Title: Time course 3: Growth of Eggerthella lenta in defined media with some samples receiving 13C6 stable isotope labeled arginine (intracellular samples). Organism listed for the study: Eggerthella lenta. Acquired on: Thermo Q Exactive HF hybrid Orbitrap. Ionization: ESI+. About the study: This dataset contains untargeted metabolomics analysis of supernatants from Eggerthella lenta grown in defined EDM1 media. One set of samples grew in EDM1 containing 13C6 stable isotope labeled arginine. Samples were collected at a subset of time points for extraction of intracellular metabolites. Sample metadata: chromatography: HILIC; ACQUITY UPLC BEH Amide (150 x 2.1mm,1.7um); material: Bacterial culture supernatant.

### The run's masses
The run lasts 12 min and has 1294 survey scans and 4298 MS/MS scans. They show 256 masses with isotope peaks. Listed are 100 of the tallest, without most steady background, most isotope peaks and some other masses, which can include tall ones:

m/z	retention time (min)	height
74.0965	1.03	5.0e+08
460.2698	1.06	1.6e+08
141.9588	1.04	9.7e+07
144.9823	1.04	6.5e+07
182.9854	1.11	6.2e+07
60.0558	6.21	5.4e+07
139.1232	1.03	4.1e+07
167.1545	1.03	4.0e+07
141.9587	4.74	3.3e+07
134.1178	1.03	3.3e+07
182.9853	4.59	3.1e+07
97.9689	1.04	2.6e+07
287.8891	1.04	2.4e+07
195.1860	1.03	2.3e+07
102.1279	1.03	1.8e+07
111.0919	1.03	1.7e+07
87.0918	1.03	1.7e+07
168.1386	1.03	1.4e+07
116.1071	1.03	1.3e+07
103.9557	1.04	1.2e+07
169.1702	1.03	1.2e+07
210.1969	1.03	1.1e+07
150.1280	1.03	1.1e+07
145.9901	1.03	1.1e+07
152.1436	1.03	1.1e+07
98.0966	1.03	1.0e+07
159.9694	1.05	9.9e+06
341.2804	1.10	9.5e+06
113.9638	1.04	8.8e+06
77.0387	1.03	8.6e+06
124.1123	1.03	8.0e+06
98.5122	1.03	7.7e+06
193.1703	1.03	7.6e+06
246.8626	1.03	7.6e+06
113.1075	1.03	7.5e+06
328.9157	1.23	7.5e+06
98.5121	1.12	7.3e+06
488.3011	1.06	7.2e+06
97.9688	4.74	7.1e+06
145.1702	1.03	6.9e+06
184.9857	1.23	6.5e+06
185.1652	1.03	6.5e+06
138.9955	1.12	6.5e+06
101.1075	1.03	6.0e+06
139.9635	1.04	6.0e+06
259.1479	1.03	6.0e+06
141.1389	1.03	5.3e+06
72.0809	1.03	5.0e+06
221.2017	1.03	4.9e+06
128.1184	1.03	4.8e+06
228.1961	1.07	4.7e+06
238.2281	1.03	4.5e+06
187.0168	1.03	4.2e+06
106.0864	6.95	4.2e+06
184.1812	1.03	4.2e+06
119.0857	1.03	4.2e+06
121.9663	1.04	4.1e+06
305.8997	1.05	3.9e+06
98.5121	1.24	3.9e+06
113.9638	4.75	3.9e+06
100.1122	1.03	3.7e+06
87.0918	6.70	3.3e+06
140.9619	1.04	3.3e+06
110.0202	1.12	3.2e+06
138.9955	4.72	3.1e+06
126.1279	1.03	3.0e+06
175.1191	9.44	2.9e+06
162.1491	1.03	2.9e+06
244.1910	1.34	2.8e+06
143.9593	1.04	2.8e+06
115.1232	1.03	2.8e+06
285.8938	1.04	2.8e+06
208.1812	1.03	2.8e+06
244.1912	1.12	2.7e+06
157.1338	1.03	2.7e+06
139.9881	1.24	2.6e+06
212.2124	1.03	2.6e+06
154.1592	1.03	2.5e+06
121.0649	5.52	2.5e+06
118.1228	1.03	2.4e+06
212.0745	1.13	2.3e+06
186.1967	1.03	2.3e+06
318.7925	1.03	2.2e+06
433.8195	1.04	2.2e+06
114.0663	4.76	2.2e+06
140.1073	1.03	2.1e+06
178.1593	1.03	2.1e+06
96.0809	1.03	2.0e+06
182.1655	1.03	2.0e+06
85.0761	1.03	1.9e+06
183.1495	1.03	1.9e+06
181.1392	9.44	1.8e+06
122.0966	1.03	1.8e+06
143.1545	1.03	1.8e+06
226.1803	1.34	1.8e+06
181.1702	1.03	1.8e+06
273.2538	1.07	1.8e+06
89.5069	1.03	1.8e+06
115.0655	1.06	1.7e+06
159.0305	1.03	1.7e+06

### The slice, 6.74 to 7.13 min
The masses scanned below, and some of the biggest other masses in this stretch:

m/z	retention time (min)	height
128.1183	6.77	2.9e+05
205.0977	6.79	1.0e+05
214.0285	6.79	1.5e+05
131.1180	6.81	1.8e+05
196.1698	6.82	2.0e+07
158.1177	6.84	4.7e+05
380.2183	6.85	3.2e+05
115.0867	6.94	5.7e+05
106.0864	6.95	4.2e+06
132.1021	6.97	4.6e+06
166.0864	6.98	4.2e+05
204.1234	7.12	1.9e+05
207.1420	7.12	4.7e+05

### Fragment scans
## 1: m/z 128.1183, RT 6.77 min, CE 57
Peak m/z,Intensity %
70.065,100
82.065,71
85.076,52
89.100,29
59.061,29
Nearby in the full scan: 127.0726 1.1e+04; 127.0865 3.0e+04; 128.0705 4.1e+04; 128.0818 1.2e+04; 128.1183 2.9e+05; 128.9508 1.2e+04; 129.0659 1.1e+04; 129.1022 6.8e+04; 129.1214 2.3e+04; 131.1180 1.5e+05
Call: Composition C6H14N3+; not identified further. Confidence 1.00.
Peaks:
- 59.061: C2H7N2+ loss of C4H7N
- 70.065: C4H8N+ loss of C2H6N2
- 82.065: C5H8N+ loss of CH6N2
- 85.076: C4H9N2+ loss of C2H5N

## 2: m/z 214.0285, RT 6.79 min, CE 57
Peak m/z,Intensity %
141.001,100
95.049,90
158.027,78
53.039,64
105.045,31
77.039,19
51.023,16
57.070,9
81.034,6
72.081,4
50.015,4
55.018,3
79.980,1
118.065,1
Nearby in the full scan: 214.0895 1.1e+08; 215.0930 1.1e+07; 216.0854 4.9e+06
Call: C7H8N3O3S+; most likely C7H7N3O3S as [M+H]+. No structure assigned. Confidence 0.93.
Peaks:
- 51.023: C4H3+
- 53.039: C4H5+
- 77.039: C6H5+
- 81.034: C5H5O+
- 95.049: C6H7O+
- 105.045: C6H5N2+
- 141.001: C6H5O2S+ loss of CH3N3O
- 158.027: C6H8NO2S+ loss of CN2O
Ranked candidates for C7H7N3O3S [M+H]+:
- N=NC(=O)NS(=O)(=O)c1ccccc1 (in silico): 9%
- benzenesulfonyliminourea, NC(=O)N=NS(=O)(=O)c1ccccc1: 7%
- other: 84%

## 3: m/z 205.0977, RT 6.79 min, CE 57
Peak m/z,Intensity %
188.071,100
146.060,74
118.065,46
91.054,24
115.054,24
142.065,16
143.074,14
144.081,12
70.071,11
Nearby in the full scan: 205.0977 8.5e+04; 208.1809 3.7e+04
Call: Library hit: Tryptophan; C11H12N2O2; [M+H]+; NC(Cc1c[nH]c2ccccc12)C(=O)O. Class: Indoles and derivatives.
Peaks:
- 91.054: C7H7+
- 115.054: C9H7+ loss of C2H6N2O2
- 118.065: C8H8N+ (piece *c1c[nH]c2ccccc12)
- 142.065: C10H8N+ loss of CH5NO2
- 144.081: C10H10N+ loss of CH3NO2
- 146.060: C9H8NO+ loss of C2H5NO
- 188.071: C11H10NO2+ loss of NH3

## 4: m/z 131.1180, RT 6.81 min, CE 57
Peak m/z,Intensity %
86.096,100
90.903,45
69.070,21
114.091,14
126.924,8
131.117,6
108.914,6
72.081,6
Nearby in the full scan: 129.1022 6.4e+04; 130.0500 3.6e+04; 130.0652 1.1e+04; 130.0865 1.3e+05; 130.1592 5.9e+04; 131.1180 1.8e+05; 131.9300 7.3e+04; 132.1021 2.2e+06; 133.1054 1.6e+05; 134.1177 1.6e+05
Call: C6H15N2O+; most likely C6H14N2O as [M+H]+. No structure assigned. Confidence 0.98. Likely class: Carboxylic acids and derivatives.
Peaks:
- 69.070: C5H9+ loss of CH6N2O
- 72.081: C4H10N+ loss of C2H5NO
- 86.096: C5H12N+ loss of CH3NO
- 114.091: C6H12NO+ loss of NH3
- 131.117: C6H15N2O+ (precursor)
Ranked candidates for C6H14N2O [M+H]+:
- isoleucinamide, CCC(C)C(N)C(N)=O: 7%
- N-(5-aminopentyl)formamide, NCCCCCNC=O: 4%
- CC(C)CC(N)C(N)=O: 4%
- other: 85%

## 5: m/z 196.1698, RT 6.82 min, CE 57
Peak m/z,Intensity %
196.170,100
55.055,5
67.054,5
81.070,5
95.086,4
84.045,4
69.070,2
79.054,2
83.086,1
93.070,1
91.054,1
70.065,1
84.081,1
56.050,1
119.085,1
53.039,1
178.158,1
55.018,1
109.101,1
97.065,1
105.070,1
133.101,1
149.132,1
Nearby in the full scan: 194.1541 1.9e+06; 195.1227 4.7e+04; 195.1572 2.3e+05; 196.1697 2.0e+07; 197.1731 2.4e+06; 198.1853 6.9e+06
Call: C12H22NO+; most likely C12H21NO as [M+H]+. No structure assigned. Confidence 0.75.
Peaks:
- 53.039: C4H5+
- 55.018: C3H3O+
- 55.055: C4H7+
- 56.050: C3H6N+
- 67.054: C5H7+
- 69.070: C5H9+
- 70.065: C4H8N+
- 79.054: C6H7+
- 81.070: C6H9+
- 83.086: C6H11+
- 84.045: C4H6NO+
- 84.081: C5H10N+
- 91.054: C7H7+
- 93.070: C7H9+
- 95.086: C7H11+
- 97.065: C6H9O+ loss of C6H13N
- 105.070: C8H9+
- 109.101: C8H13+ loss of C4H9NO
- 119.085: C9H11+
- 133.101: C10H13+
- 149.132: C11H17+ loss of CH5NO
- 178.158: C12H20N+ loss of H2O
- 196.170: C12H22NO+ (precursor)
Ranked candidates for C12H21NO [M+H]+:
- 5-[(E)-oct-1-enyl]pyrrolidin-2-one, CCCCCCC=CC1CCC(=O)N1: 16%
- other: 84%

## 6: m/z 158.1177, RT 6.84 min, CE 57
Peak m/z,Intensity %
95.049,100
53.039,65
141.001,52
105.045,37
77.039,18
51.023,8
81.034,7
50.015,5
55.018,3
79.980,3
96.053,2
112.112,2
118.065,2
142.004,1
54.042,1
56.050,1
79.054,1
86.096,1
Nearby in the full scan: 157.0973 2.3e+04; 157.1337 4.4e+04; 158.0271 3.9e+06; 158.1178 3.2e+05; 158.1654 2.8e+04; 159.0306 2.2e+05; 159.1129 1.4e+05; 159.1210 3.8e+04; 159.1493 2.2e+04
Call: Composition C8H16NO2+; not identified further. Confidence 0.98.
Peaks:
- 51.023: C4H3+
- 53.039: C4H5+
- 77.039: C6H5+
- 81.034: C5H5O+
- 95.049: C6H7O+

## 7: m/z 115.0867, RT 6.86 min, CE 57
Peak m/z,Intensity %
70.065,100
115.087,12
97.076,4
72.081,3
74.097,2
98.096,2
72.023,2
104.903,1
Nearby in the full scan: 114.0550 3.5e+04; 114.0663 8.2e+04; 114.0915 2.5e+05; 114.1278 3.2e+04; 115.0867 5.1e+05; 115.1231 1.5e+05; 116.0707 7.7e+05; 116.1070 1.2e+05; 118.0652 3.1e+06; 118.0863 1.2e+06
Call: C5H11N2O+; most likely C5H10N2O as [M+H]+. No structure assigned. Confidence 0.75. Likely class: Carboxylic acids and derivatives.
Peaks:
- 70.065: C4H8N+ loss of CH3NO
- 115.087: C5H11N2O+ (precursor)
Ranked candidates:
- 3-aminopiperidin-2-one, NC1CCCNC1=O as [M+H]+: 28%
- Ornithine, NCCCC(N)C(=O)O as [M+H-H2O]+: 18%
- other: 54%

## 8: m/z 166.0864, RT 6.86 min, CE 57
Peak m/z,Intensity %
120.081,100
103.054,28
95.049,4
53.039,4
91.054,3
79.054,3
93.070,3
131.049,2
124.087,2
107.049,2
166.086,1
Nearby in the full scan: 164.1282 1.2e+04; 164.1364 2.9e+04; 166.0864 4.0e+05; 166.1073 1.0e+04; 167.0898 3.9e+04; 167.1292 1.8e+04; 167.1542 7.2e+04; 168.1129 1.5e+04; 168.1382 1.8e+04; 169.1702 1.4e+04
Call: Putatively Phenylalanine (C9H11NO2, [M+H]+): NC(Cc1ccccc1)C(=O)O Isomers are not excluded. Class: Organic acids and derivatives > Carboxylic acids and derivatives.
Peaks:
- 53.039: C4H5+
- 79.054: C6H7+ loss of C3H5NO2
- 91.054: C7H7+ loss of C2H5NO2
- 93.070: C7H9+ loss of C2H3NO2
- 95.049: C6H7O+ loss of C3H5NO
- 103.054: C8H7+ loss of CH5NO2
- 107.049: C7H7O+ loss of C2H5NO
- 120.081: C8H10N+ loss of CH2O2
- 166.086: C9H12NO2+ (precursor)

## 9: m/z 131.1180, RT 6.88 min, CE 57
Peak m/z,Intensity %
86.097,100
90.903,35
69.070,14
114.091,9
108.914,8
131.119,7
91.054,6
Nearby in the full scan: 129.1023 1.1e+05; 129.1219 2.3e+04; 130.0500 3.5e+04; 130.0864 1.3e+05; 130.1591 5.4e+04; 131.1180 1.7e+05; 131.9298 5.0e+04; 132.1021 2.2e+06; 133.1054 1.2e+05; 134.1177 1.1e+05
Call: C6H15N2O+; most likely C6H14N2O as [M+H]+. No structure assigned. Confidence 0.98. Likely class: Carboxylic acids and derivatives.
Peaks:
- 69.070: C5H9+ loss of CH6N2O
- 86.097: C5H12N+ loss of CH3NO
- 114.091: C6H12NO+ loss of NH3
- 131.119: C6H15N2O+ (precursor)
Ranked candidates for C6H14N2O [M+H]+:
- isoleucinamide, CCC(C)C(N)C(N)=O: 7%
- N-(5-aminopentyl)formamide, NCCCCCNC=O: 4%
- CC(C)CC(N)C(N)=O: 4%
- other: 85%

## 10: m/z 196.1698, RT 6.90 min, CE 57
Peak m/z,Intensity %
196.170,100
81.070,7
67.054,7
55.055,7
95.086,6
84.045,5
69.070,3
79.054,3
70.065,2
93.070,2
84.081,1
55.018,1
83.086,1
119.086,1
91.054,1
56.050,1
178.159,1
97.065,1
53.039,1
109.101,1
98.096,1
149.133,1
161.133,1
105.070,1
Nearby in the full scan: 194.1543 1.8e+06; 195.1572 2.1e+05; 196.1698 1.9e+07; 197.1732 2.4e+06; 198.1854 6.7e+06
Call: C12H22NO+; most likely C12H21NO as [M+H]+. No structure assigned. Confidence 0.74.
Peaks:
- 53.039: C4H5+
- 55.018: C3H3O+
- 55.055: C4H7+
- 56.050: C3H6N+
- 67.054: C5H7+
- 69.070: C5H9+
- 70.065: C4H8N+
- 79.054: C6H7+
- 81.070: C6H9+
- 83.086: C6H11+
- 84.045: C4H6NO+
- 84.081: C5H10N+
- 91.054: C7H7+
- 93.070: C7H9+
- 95.086: C7H11+
- 97.065: C6H9O+ loss of C6H13N
- 98.096: C6H12N+ loss of C6H10O
- 105.070: C8H9+
- 109.101: C8H13+ loss of C4H9NO
- 119.086: C9H11+
- 149.133: C11H17+ loss of CH5NO
- 161.133: C12H17+ loss of H2O + NH3
- 178.159: C12H20N+ loss of H2O
- 196.170: C12H22NO+ (precursor)
Ranked candidates for C12H21NO [M+H]+:
- 5-[(E)-oct-1-enyl]pyrrolidin-2-one, CCCCCCC=CC1CCC(=O)N1: 16%
- other: 84%

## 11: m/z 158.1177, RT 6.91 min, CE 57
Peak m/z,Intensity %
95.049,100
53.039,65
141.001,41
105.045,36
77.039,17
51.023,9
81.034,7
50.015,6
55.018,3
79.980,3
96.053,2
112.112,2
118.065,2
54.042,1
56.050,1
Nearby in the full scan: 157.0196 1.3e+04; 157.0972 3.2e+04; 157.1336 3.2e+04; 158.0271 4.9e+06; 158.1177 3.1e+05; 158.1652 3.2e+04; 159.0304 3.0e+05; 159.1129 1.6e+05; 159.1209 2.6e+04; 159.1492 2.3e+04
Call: Composition C8H16NO2+; not identified further. Confidence 0.98.
Peaks:
- 51.023: C4H3+
- 53.039: C4H5+
- 77.039: C6H5+
- 81.034: C5H5O+
- 95.049: C6H7O+

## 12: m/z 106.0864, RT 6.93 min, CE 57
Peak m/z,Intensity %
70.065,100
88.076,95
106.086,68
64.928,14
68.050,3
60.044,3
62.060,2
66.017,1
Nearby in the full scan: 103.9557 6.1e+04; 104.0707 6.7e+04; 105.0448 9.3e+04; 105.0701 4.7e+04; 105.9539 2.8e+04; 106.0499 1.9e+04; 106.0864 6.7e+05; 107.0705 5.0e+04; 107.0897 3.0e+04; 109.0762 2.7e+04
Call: [M+H]+ of Diethanolamine (C4H11NO2); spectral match. OCCNCCO. (Organic nitrogen compounds > Organonitrogen compounds).
Peaks:
- 62.060: C2H8NO+ loss of C2H4O
- 70.065: C4H8N+ loss of 2 H2O
- 88.076: C4H10NO+ loss of H2O
- 106.086: C4H12NO2+ (precursor)

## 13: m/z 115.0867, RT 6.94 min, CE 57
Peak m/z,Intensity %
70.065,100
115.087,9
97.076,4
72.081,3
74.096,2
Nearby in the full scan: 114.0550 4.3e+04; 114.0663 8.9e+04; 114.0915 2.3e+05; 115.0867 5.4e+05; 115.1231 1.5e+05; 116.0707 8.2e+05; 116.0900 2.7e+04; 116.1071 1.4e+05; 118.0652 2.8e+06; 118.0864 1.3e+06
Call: Composition C5H11N2O+; not identified further. Confidence 1.00. Likely class: Carboxylic acids and derivatives.
Peaks:
- 70.065: C4H8N+ loss of CH3NO
- 97.076: C5H9N2+ loss of H2O
- 115.087: C5H11N2O+ (precursor)
Ranked candidates:
- 3-aminopiperidin-2-one, NC1CCCNC1=O as [M+H]+: 34%
- Ornithine, NCCCC(N)C(=O)O as [M+H-H2O]+: 28%
- prolinamide, NC(=O)C1CCCN1 as [M+H]+: 7%
- other: 31%

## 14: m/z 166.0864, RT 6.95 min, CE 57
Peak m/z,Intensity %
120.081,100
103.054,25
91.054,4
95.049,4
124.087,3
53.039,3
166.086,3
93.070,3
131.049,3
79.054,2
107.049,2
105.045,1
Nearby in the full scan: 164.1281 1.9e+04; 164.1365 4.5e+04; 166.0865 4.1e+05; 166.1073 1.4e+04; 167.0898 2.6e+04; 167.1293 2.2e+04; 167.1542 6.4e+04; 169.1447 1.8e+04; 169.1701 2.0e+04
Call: Level 2: Phenylalanine | C9H11NO2 | [M+H]+ | NC(Cc1ccccc1)C(=O)O. Class: Carboxylic acids and derivatives.
Peaks:
- 53.039: C4H5+
- 79.054: C6H7+ loss of C3H5NO2
- 91.054: C7H7+ loss of C2H5NO2
- 93.070: C7H9+ loss of C2H3NO2
- 95.049: C6H7O+ loss of C3H5NO
- 103.054: C8H7+ loss of CH5NO2
- 107.049: C7H7O+ loss of C2H5NO
- 120.081: C8H10N+ loss of CH2O2
- 166.086: C9H12NO2+ (precursor)

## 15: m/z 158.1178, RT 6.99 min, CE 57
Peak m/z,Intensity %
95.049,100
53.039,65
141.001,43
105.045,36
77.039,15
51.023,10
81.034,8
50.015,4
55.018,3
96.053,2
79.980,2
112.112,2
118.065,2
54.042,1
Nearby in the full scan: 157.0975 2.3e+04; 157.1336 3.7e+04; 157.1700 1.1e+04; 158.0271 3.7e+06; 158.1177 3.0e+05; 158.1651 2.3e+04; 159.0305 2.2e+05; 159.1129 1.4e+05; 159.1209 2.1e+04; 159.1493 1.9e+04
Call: Composition C8H16NO2+; not identified further. Confidence 0.98.
Peaks:
- 51.023: C4H3+
- 53.039: C4H5+
- 77.039: C6H5+
- 81.034: C5H5O+
- 95.049: C6H7O+

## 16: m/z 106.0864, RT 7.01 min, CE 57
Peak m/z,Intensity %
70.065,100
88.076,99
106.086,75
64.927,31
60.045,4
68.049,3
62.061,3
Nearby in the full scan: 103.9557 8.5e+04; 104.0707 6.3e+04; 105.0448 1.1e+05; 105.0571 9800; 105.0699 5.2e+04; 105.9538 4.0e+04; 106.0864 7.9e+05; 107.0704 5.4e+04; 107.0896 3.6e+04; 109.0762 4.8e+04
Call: [M+H]+ of Diethanolamine (C4H11NO2); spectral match. OCCNCCO. (Organic nitrogen compounds / Organonitrogen compounds).
Peaks:
- 62.061: C2H8NO+ loss of C2H4O
- 70.065: C4H8N+ loss of 2 H2O
- 88.076: C4H10NO+ loss of H2O
- 106.086: C4H12NO2+ (precursor)

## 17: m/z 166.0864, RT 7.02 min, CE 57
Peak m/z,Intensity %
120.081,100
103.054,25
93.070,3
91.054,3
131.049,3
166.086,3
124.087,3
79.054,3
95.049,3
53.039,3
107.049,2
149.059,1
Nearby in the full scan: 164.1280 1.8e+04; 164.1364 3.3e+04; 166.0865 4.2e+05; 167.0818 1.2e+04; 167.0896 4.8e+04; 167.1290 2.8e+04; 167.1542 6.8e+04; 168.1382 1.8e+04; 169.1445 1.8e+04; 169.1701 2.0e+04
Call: [M+H]+, C9H11NO2, NC(Cc1ccccc1)C(=O)O, Phenylalanine [level 2]. Compound class: Carboxylic acids and derivatives.
Peaks:
- 79.054: C6H7+ loss of C3H5NO2
- 91.054: C7H7+ loss of C2H5NO2
- 93.070: C7H9+ loss of C2H3NO2
- 103.054: C8H7+ loss of CH5NO2
- 107.049: C7H7O+ loss of C2H5NO
- 120.081: C8H10N+ loss of CH2O2
- 131.049: C9H7O+ loss of H2O + NH3
- 166.086: C9H12NO2+ (precursor)

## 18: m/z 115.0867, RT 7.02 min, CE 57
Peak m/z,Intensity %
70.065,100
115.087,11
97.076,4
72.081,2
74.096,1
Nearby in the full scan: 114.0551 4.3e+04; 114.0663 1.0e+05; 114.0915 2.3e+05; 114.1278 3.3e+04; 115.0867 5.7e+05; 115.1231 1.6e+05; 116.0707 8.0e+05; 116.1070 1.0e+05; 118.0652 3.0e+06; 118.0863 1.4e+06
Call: Composition C5H11N2O+; not identified further. Confidence 1.00. Likely class: Carboxylic acids and derivatives.
Peaks:
- 70.065: C4H8N+ loss of CH3NO
- 115.087: C5H11N2O+ (precursor)
Ranked candidates:
- 3-aminopiperidin-2-one, NC1CCCNC1=O as [M+H]+: 34%
- Ornithine, NCCCC(N)C(=O)O as [M+H-H2O]+: 28%
- prolinamide, NC(=O)C1CCCN1 as [M+H]+: 7%
- other: 31%

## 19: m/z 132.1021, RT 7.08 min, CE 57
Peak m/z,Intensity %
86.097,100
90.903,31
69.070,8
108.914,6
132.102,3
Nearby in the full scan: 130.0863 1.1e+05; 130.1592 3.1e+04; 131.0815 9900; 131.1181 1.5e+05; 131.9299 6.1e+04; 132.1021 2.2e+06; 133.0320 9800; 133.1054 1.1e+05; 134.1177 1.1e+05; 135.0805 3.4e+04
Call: C6H14NO2+; most likely C6H13NO2 as [M+H]+. No structure assigned. Confidence 0.92. Likely class: Carboxylic acids and derivatives.
Peaks:
- 69.070: C5H9+ loss of CH5NO2
- 86.097: C5H12N+ loss of CH2O2
- 132.102: C6H14NO2+ (precursor)

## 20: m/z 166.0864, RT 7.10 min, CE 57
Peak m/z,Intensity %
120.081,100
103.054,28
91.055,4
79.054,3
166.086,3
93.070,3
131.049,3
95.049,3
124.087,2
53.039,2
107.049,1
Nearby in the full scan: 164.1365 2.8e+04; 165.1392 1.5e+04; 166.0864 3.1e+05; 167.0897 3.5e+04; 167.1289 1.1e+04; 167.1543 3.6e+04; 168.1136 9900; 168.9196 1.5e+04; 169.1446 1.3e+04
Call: Phenylalanine, C9H11NO2, [M+H]+, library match (level 2). SMILES C(c1ccccc1)C(N)C(=O)O Isomers are not excluded. (Carboxylic acids and derivatives).
Peaks:
- 53.039: C4H5+
- 79.054: C6H7+ loss of C3H5NO2
- 91.055: C7H7+ loss of C2H5NO2
- 93.070: C7H9+ loss of C2H3NO2
- 95.049: C6H7O+ loss of C3H5NO
- 103.054: C8H7+ loss of CH5NO2
- 107.049: C7H7O+ loss of C2H5NO
- 120.081: C8H10N+ loss of CH2O2
- 166.086: C9H12NO2+ (precursor)

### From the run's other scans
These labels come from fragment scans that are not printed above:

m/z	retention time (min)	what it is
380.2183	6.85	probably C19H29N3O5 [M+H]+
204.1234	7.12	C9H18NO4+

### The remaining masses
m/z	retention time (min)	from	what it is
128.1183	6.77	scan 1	C6H14N3+
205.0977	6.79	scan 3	putatively Tryptophan, C11H12N2O2 [M+H]+
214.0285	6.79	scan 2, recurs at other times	probably C7H7N3O3S [M+H]+ (perhaps background, or a peak's tail)
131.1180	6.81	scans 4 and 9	probably C6H14N2O [M+H]+
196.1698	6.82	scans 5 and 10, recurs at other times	probably C12H21NO [M+H]+ (perhaps background, or a peak's tail)
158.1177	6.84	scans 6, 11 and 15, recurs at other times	C8H16NO2+ (perhaps background, or a peak's tail)
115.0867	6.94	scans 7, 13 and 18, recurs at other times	probably C5H10N2O [M+H]+ (perhaps background, or a peak's tail)
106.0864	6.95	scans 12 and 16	putatively Diethanolamine, C4H11NO2 [M+H]+, usually a lab contaminant
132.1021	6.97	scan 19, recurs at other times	probably C6H13NO2 [M+H]+ (perhaps background, or a peak's tail)
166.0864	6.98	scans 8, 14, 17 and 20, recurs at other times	putatively Phenylalanine, C9H11NO2 [M+H]+ (perhaps background, or a peak's tail)
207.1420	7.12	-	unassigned